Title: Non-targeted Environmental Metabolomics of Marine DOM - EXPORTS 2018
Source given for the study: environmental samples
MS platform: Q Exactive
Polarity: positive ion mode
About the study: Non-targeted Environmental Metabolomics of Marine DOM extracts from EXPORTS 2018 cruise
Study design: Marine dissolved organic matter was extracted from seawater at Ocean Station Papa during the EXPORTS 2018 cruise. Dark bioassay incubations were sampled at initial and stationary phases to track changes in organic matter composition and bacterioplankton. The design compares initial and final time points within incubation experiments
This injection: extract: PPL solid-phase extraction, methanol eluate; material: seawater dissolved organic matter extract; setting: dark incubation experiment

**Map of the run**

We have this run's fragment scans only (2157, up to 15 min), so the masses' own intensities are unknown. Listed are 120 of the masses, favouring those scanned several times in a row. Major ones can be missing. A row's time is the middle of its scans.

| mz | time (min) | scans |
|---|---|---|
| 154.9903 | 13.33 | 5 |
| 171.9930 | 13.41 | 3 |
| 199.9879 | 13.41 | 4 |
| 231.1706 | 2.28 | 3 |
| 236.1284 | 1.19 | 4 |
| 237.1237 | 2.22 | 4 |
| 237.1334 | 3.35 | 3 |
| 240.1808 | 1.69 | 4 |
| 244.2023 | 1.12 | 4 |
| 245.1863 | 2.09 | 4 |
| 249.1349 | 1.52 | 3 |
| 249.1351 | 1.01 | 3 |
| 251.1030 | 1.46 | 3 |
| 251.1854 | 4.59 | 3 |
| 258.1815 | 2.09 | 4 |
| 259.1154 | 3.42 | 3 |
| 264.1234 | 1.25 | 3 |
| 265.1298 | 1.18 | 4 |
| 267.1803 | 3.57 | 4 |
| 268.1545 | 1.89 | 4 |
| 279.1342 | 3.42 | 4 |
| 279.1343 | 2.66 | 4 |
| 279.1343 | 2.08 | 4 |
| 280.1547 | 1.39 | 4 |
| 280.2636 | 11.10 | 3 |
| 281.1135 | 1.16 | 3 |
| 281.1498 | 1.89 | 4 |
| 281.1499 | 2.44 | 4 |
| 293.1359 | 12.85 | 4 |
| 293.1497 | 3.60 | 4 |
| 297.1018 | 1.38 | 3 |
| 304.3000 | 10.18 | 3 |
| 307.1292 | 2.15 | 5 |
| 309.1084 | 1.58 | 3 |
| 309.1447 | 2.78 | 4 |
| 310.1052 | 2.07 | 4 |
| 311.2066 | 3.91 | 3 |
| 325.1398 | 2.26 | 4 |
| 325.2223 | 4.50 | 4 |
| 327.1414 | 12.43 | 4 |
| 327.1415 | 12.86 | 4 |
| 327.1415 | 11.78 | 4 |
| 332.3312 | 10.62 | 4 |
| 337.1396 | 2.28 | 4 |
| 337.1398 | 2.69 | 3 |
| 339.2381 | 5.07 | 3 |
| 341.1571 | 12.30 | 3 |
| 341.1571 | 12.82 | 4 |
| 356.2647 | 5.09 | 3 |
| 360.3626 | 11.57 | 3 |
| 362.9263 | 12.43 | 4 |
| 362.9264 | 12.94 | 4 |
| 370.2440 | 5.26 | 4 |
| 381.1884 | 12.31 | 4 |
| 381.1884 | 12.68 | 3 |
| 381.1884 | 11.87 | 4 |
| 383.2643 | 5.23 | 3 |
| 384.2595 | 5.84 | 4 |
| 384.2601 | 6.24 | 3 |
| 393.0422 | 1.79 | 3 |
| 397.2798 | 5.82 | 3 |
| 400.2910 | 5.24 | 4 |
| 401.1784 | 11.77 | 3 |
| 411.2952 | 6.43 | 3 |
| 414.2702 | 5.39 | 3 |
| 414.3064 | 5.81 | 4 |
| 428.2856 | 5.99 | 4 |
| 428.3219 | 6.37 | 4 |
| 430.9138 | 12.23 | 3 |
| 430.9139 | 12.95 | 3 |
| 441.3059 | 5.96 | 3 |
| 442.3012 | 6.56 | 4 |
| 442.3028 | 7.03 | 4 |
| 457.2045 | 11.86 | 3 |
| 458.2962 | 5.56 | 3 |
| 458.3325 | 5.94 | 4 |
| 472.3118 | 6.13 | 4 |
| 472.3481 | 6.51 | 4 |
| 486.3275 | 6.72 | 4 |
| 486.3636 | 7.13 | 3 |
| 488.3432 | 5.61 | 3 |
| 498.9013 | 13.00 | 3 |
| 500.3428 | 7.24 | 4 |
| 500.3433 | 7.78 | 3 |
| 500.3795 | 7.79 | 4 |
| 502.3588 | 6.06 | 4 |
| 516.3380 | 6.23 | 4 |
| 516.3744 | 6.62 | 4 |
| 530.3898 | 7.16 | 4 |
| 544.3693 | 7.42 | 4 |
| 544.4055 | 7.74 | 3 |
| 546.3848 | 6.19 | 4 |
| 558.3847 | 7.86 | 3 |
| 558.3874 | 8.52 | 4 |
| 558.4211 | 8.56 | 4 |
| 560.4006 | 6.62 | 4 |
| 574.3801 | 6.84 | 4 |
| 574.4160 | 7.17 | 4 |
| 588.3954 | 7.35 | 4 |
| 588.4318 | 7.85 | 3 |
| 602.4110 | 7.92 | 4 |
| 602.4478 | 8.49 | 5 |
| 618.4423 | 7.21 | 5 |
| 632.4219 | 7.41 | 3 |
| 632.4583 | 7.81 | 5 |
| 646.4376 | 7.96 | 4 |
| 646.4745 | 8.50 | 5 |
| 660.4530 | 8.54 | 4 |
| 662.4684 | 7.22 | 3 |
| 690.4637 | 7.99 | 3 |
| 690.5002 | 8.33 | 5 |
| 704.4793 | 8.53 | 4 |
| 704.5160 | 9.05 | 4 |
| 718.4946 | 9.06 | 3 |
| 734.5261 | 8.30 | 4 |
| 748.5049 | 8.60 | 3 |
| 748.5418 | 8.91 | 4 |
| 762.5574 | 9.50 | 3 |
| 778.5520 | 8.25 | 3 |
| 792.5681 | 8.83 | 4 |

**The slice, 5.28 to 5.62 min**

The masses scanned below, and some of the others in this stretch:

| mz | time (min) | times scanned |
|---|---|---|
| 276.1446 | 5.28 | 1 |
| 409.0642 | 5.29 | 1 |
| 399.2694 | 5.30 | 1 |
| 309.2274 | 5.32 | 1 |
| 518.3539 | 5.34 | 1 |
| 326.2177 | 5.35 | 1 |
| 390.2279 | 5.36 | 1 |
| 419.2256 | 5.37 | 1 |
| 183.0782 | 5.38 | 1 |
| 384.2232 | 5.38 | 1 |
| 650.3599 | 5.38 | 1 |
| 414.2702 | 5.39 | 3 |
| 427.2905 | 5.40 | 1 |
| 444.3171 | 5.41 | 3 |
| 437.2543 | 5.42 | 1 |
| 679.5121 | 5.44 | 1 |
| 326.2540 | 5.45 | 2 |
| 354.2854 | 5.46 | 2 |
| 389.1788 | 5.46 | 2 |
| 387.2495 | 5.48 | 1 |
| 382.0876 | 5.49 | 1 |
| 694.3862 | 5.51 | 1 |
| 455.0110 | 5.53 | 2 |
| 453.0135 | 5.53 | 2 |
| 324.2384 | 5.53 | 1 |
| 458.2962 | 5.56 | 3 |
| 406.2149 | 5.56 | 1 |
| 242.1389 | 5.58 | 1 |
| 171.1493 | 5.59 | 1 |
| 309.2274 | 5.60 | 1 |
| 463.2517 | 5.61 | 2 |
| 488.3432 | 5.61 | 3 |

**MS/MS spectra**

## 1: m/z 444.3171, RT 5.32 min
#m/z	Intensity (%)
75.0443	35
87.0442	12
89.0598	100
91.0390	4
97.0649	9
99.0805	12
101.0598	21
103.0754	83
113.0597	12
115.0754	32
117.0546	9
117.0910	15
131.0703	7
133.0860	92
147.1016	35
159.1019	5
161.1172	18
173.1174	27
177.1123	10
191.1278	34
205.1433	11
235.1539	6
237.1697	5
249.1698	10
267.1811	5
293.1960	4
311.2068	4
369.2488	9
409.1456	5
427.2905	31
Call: C20H46NO9+; most likely C20H42O9 as [M+NH4]+. No structure assigned. Estimated probability 0.90.

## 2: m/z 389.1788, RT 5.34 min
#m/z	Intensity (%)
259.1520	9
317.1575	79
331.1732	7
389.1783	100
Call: C16H30NaO9+; most likely C16H30O9 as [M+Na]+. No structure assigned. Estimated probability 0.95.
Ranked candidates for C16H30O9 [M+Na]+: C=COCCOCCOCCOCCOCCOCCOCC(=O)O: 15%; other: 85%

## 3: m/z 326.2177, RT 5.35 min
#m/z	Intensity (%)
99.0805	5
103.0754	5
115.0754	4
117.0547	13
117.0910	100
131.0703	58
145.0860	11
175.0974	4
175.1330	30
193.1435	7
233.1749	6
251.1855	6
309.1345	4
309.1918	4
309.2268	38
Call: C14H32NO7+; most likely C14H28O7 as [M+NH4]+. No structure assigned. Estimated probability 0.92.

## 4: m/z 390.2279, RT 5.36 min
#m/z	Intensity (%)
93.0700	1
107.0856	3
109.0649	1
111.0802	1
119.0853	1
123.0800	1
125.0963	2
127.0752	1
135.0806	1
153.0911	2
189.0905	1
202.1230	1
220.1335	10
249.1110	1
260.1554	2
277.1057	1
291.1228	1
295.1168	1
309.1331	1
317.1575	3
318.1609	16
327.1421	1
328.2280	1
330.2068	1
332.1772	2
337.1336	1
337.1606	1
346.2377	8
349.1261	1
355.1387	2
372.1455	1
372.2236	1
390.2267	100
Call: Neutral losses: CO2 to 346.2377. Fragments: 346.2377 C21H32NO3+, 220.1335 C13H18NO2+. Best ion formula, uncertain: C22H32NO5+. Estimated probability 0.72.

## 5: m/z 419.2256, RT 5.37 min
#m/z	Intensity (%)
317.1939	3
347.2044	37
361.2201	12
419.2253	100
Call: Assigned ions: 361.2201 C16H34NaO7+, 347.2044 C15H32NaO7+. C18H36NaO9+; most likely C18H36O9 as [M+Na]+. No structure assigned. Estimated probability 0.97.

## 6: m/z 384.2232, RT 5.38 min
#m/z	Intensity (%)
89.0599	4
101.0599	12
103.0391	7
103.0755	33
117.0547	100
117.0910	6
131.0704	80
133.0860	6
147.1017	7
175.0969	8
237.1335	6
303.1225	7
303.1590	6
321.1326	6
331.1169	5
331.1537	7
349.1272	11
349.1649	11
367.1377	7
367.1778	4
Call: Elutes with scan 2, and together they fit one molecule, C16H30O9, as [M+Na]+ there and [M+NH4]+ here. The ion is then C16H34NO9+.

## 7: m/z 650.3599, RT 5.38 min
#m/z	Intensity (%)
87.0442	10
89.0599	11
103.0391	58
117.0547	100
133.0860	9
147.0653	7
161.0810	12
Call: Fragments: 117.0547 C5H9O3+, 103.0391 C4H7O3+. [M+NH4]+ of C27H52O16, probably COC(=O)COCCOCCOCCOCCOCCOCCOCCOCCOCCOCCOCCOCC(=O)O. Estimated probability 0.71. Likely class: Carboxylic acids and derivatives.
Ranked candidates for C27H52O16 [M+NH4]+: COC(=O)COCCOCCOCCOCCOCCOCCOCCOCCOCCOCCOCCOCC(=O)O: 71%; other: 29%

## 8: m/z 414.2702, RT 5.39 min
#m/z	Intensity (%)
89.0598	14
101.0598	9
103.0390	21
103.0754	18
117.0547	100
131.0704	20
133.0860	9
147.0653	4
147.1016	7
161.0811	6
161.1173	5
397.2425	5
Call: Comes out with scan 5, and the two masses fit one molecule, C18H36O9, as [M+Na]+ there and [M+NH4]+ here. So this ion is probably C18H40NO9+.
Ranked candidates for C18H36O9 [M+NH4]+: COC(=O)COCCOCCOCCOCCOCCOCCOC(C)C: 19%; CCOCCOCCOCCOCCOCCOCCOCCC(=O)OC: 8%; other: 73%

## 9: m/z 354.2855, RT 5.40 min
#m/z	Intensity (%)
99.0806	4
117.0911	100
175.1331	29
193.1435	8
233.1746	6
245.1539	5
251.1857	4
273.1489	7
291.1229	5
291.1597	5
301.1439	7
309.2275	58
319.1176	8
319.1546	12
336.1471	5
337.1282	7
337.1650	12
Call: C17H40NO6+; most likely C17H36O6 as [M+NH4]+. No structure assigned. Estimated probability 0.93.
Ranked candidates for C17H36O6 [M+NH4]+: CCOCC(C)OCC(C)OCC(C)OCC(C)OCC(C)O: 43%; CCOC(C)COC(C)COC(C)COC(C)COC(C)CO: 11%; CCOCCCOCCCOCCCOCCCOCCCO (in silico): 3%; other: 43%

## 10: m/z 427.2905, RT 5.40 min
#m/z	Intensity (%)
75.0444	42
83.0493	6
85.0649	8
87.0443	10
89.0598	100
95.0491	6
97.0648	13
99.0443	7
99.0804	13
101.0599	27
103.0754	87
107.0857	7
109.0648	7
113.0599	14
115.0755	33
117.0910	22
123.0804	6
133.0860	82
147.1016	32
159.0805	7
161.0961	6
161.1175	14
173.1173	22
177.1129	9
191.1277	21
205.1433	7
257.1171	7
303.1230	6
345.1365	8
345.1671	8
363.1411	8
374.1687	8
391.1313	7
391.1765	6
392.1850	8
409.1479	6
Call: Comes out with scan 1, and together they fit one molecule, C20H42O9, as [M+NH4]+ there and [M+H]+ here. The ion is then C20H43O9+.

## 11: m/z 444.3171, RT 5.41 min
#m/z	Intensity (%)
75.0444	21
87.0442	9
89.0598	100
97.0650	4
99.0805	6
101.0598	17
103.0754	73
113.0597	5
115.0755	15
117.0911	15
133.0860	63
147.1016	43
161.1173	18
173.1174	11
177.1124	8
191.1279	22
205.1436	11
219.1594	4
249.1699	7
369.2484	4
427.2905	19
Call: C20H46NO9+; most likely C20H42O9 as [M+NH4]+. No structure assigned. Estimated probability 0.92.

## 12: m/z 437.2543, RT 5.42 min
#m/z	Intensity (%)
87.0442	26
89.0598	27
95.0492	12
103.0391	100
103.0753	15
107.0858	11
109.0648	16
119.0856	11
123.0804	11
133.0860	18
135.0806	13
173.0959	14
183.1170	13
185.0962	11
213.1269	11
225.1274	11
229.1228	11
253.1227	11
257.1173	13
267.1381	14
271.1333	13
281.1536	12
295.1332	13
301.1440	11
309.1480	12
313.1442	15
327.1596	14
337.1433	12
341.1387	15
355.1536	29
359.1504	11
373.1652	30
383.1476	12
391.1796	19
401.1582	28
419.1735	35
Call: Fragments with one fitting formula: 133.0860 C6H13O3+, 109.0648 C7H9O+, 103.0391 C4H7O3+, 89.0598 C4H9O2+, 87.0442 C4H7O2+. Commonly read as 133.0860 (polyethylene glycol unit), 89.0598 (polyethylene glycol unit), though other structures fit. No formula scored well. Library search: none.

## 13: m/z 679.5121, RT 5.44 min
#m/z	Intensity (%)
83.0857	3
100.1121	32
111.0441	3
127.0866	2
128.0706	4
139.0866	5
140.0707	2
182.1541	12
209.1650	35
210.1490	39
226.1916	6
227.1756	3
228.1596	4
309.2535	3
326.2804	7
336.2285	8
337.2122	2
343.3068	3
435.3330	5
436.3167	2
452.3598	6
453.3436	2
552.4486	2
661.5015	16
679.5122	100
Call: Neutral losses: H2O to 661.5015. Fragment formulas: 661.5015 C36H65N6O5+, 210.1490 C12H20NO2+, 209.1650 C12H21N2O+, 100.1121 C6H14N+. [M+H]+ of C36H66N6O6; a weak lead is O=C1CCCCC(=O)NCCCCCCNC(=O)CCCCC(=O)NCCCCCCNC(=O)CCCCC(=O)NCCCCCCN1 or something close to it. Estimated probability 0.51. Likely class: Lactams.
Ranked candidates for C36H66N6O6 [M+H]+: O=C1CCCCC(=O)NCCCCCCNC(=O)CCCCC(=O)NCCCCCCNC(=O)CCCCC(=O)NCCCCCCN1: 35%; other: 65%

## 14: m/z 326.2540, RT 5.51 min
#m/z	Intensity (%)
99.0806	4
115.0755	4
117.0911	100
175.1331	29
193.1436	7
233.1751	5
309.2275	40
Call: Neutral losses: NH3 to 309.2275. Fragments: 309.2275 C15H33O6+, 175.1331 C9H19O3+, 117.0911 C6H13O2+. [M+NH4]+ of C15H32O6; a weak lead is PPG (5), CC(O)COC(C)COC(C)COC(C)COC(C)CO or something close to it. Estimated probability 0.57.
Ranked candidates for C15H32O6 [M+NH4]+: PPG (5), CC(O)COC(C)COC(C)COC(C)COC(C)CO: 33%; OCCCOCCCOCCCOCCCOCCCO: 22%; CC(O)COCC(C)OCC(C)OCC(C)OCC(C)O (in silico): 6%; CC(O)COC(C)COCC(C)OCC(C)OCC(C)O: 4%; CC(O)COCC(C)OC(C)COCC(C)OC(C)CO: 3%; other: 32%

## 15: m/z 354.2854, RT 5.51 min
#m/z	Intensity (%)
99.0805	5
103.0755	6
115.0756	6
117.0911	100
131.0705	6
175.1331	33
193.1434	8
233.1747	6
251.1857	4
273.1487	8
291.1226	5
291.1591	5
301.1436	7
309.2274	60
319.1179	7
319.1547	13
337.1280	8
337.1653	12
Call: Neutral losses: C2H7N to 309.2274. Best ion formula, uncertain: C17H40NO6+. Estimated probability 0.59.

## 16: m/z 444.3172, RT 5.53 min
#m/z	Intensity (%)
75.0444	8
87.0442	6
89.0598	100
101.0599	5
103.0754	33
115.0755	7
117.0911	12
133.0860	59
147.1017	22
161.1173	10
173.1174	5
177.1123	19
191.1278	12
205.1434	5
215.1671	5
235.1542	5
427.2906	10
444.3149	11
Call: Peaks explained: 133.0860 C6H13O3+, 103.0754 C5H11O2+, 89.0598 C4H9O2+. C20H46NO9+; most likely C20H42O9 as [M+NH4]+. No structure assigned. Estimated probability 0.91.

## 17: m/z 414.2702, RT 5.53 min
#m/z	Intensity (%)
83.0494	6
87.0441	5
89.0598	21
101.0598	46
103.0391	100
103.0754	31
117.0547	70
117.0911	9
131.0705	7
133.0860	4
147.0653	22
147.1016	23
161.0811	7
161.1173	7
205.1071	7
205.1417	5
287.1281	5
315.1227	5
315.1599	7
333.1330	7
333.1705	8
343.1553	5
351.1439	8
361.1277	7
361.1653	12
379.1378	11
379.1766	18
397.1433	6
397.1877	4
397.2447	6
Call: Appears at about the same time as scan 5, and together they fit one molecule, C18H36O9, as [M+Na]+ there and [M+NH4]+ here. That would make the ion C18H40NO9+.
Ranked candidates for C18H36O9 [M+NH4]+: CCOCCOCCOCCOCCOCCOCCOCCC(=O)OC: 10%; CC(C)(C)OC(=O)COCCOCCOCCOCCOCCOCCO: 4%; CCOC(=O)CCOCCOCCOCCOCCOCCOCCOC: 3%; other: 83%

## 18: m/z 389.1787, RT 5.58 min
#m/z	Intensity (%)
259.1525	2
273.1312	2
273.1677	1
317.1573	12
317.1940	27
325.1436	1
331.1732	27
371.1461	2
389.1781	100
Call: Peaks explained: 331.1732 C14H28NaO7+, 317.1940 C14H30NaO6+. C16H30NaO9+; most likely C16H30O9 as [M+Na]+. No structure assigned. Estimated probability 0.84.
Ranked candidates for C16H30O9 [M+Na]+: C=COCCOCCOCCOCCOCCOCCOCC(=O)O: 14%; other: 86%

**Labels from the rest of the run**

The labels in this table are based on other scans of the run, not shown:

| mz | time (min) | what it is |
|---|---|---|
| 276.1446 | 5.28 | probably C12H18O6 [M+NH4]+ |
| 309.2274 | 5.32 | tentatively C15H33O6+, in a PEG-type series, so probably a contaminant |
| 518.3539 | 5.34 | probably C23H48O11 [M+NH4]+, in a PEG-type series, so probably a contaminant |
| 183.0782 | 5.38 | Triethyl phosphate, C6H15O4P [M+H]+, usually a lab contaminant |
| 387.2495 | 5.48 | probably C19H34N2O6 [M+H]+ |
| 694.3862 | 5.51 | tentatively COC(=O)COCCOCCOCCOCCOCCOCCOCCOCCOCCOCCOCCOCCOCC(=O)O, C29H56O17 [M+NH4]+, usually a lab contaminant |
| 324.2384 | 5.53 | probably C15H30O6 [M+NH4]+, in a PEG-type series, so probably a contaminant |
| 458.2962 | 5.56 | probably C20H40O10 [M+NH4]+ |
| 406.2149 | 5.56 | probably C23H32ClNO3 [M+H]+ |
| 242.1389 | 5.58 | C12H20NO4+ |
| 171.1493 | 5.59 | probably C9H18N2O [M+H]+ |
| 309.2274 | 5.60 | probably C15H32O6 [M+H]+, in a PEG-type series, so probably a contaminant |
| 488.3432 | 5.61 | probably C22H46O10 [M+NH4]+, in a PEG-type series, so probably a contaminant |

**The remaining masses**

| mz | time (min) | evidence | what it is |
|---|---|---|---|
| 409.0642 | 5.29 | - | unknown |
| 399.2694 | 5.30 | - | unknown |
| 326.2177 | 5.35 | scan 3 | probably C14H28O7 [M+NH4]+ |
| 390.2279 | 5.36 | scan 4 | tentatively C22H32NO5+ |
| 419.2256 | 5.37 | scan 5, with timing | probably [M+Na]+ of the molecule that gives 414.2702 (C18H36O9) |
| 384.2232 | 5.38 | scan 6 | probably C16H30O9 [M+NH4]+ |
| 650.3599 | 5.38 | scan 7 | likely COC(=O)COCCOCCOCCOCCOCCOCCOCCOCCOCCOCCOCCOCC(=O)O, C27H52O16 [M+NH4]+, usually a lab contaminant |
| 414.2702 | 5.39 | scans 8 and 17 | probably C18H36O9 [M+NH4]+ |
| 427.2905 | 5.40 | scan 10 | probably C20H42O9 [M+H]+, in a PEG-type series, so probably a contaminant |
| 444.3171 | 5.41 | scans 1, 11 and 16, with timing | probably [M+NH4]+ of the molecule that gives 427.2905 (C20H42O9), in a PEG-type series, so probably a contaminant |
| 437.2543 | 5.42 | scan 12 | unknown |
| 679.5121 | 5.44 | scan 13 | tentatively O=C1CCCCC(=O)NCCCCCCNC(=O)CCCCC(=O)NCCCCCCNC(=O)CCCCC(=O)NCCCCCCN1 or an isomer, C36H66N6O6 [M+H]+, usually a lab contaminant |
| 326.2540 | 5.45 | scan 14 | tentatively PPG (5) or an isomer, C15H32O6 [M+NH4]+, usually a lab contaminant |
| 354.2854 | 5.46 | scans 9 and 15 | probably C17H36O6 [M+NH4]+ |
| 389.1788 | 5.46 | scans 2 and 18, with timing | probably [M+Na]+ of the molecule that gives 384.2232 (C16H30O9) |
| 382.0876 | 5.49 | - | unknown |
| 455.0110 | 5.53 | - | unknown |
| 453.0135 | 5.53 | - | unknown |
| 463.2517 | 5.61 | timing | probably [M+Na]+ of the molecule that gives 458.2962 (C20H40O10) |

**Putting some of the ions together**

- At 5.38 min, 2 masses probably come from one molecule, C16H30O9: 384.2232 [M+NH4]+ and 389.1788 [M+Na]+.
- At 5.39 min, 2 masses probably come from one molecule, C18H36O9: 414.2702 [M+NH4]+ and 419.2256 [M+Na]+.
- At 5.40 min, 2 masses probably come from one molecule, C20H42O9, in a PEG-type series, so probably a contaminant: 427.2905 [M+H]+ and 444.3171 [M+NH4]+.
- At 5.56 min, 2 masses probably come from one molecule, C20H40O10: 458.2962 [M+NH4]+ and 463.2517 [M+Na]+.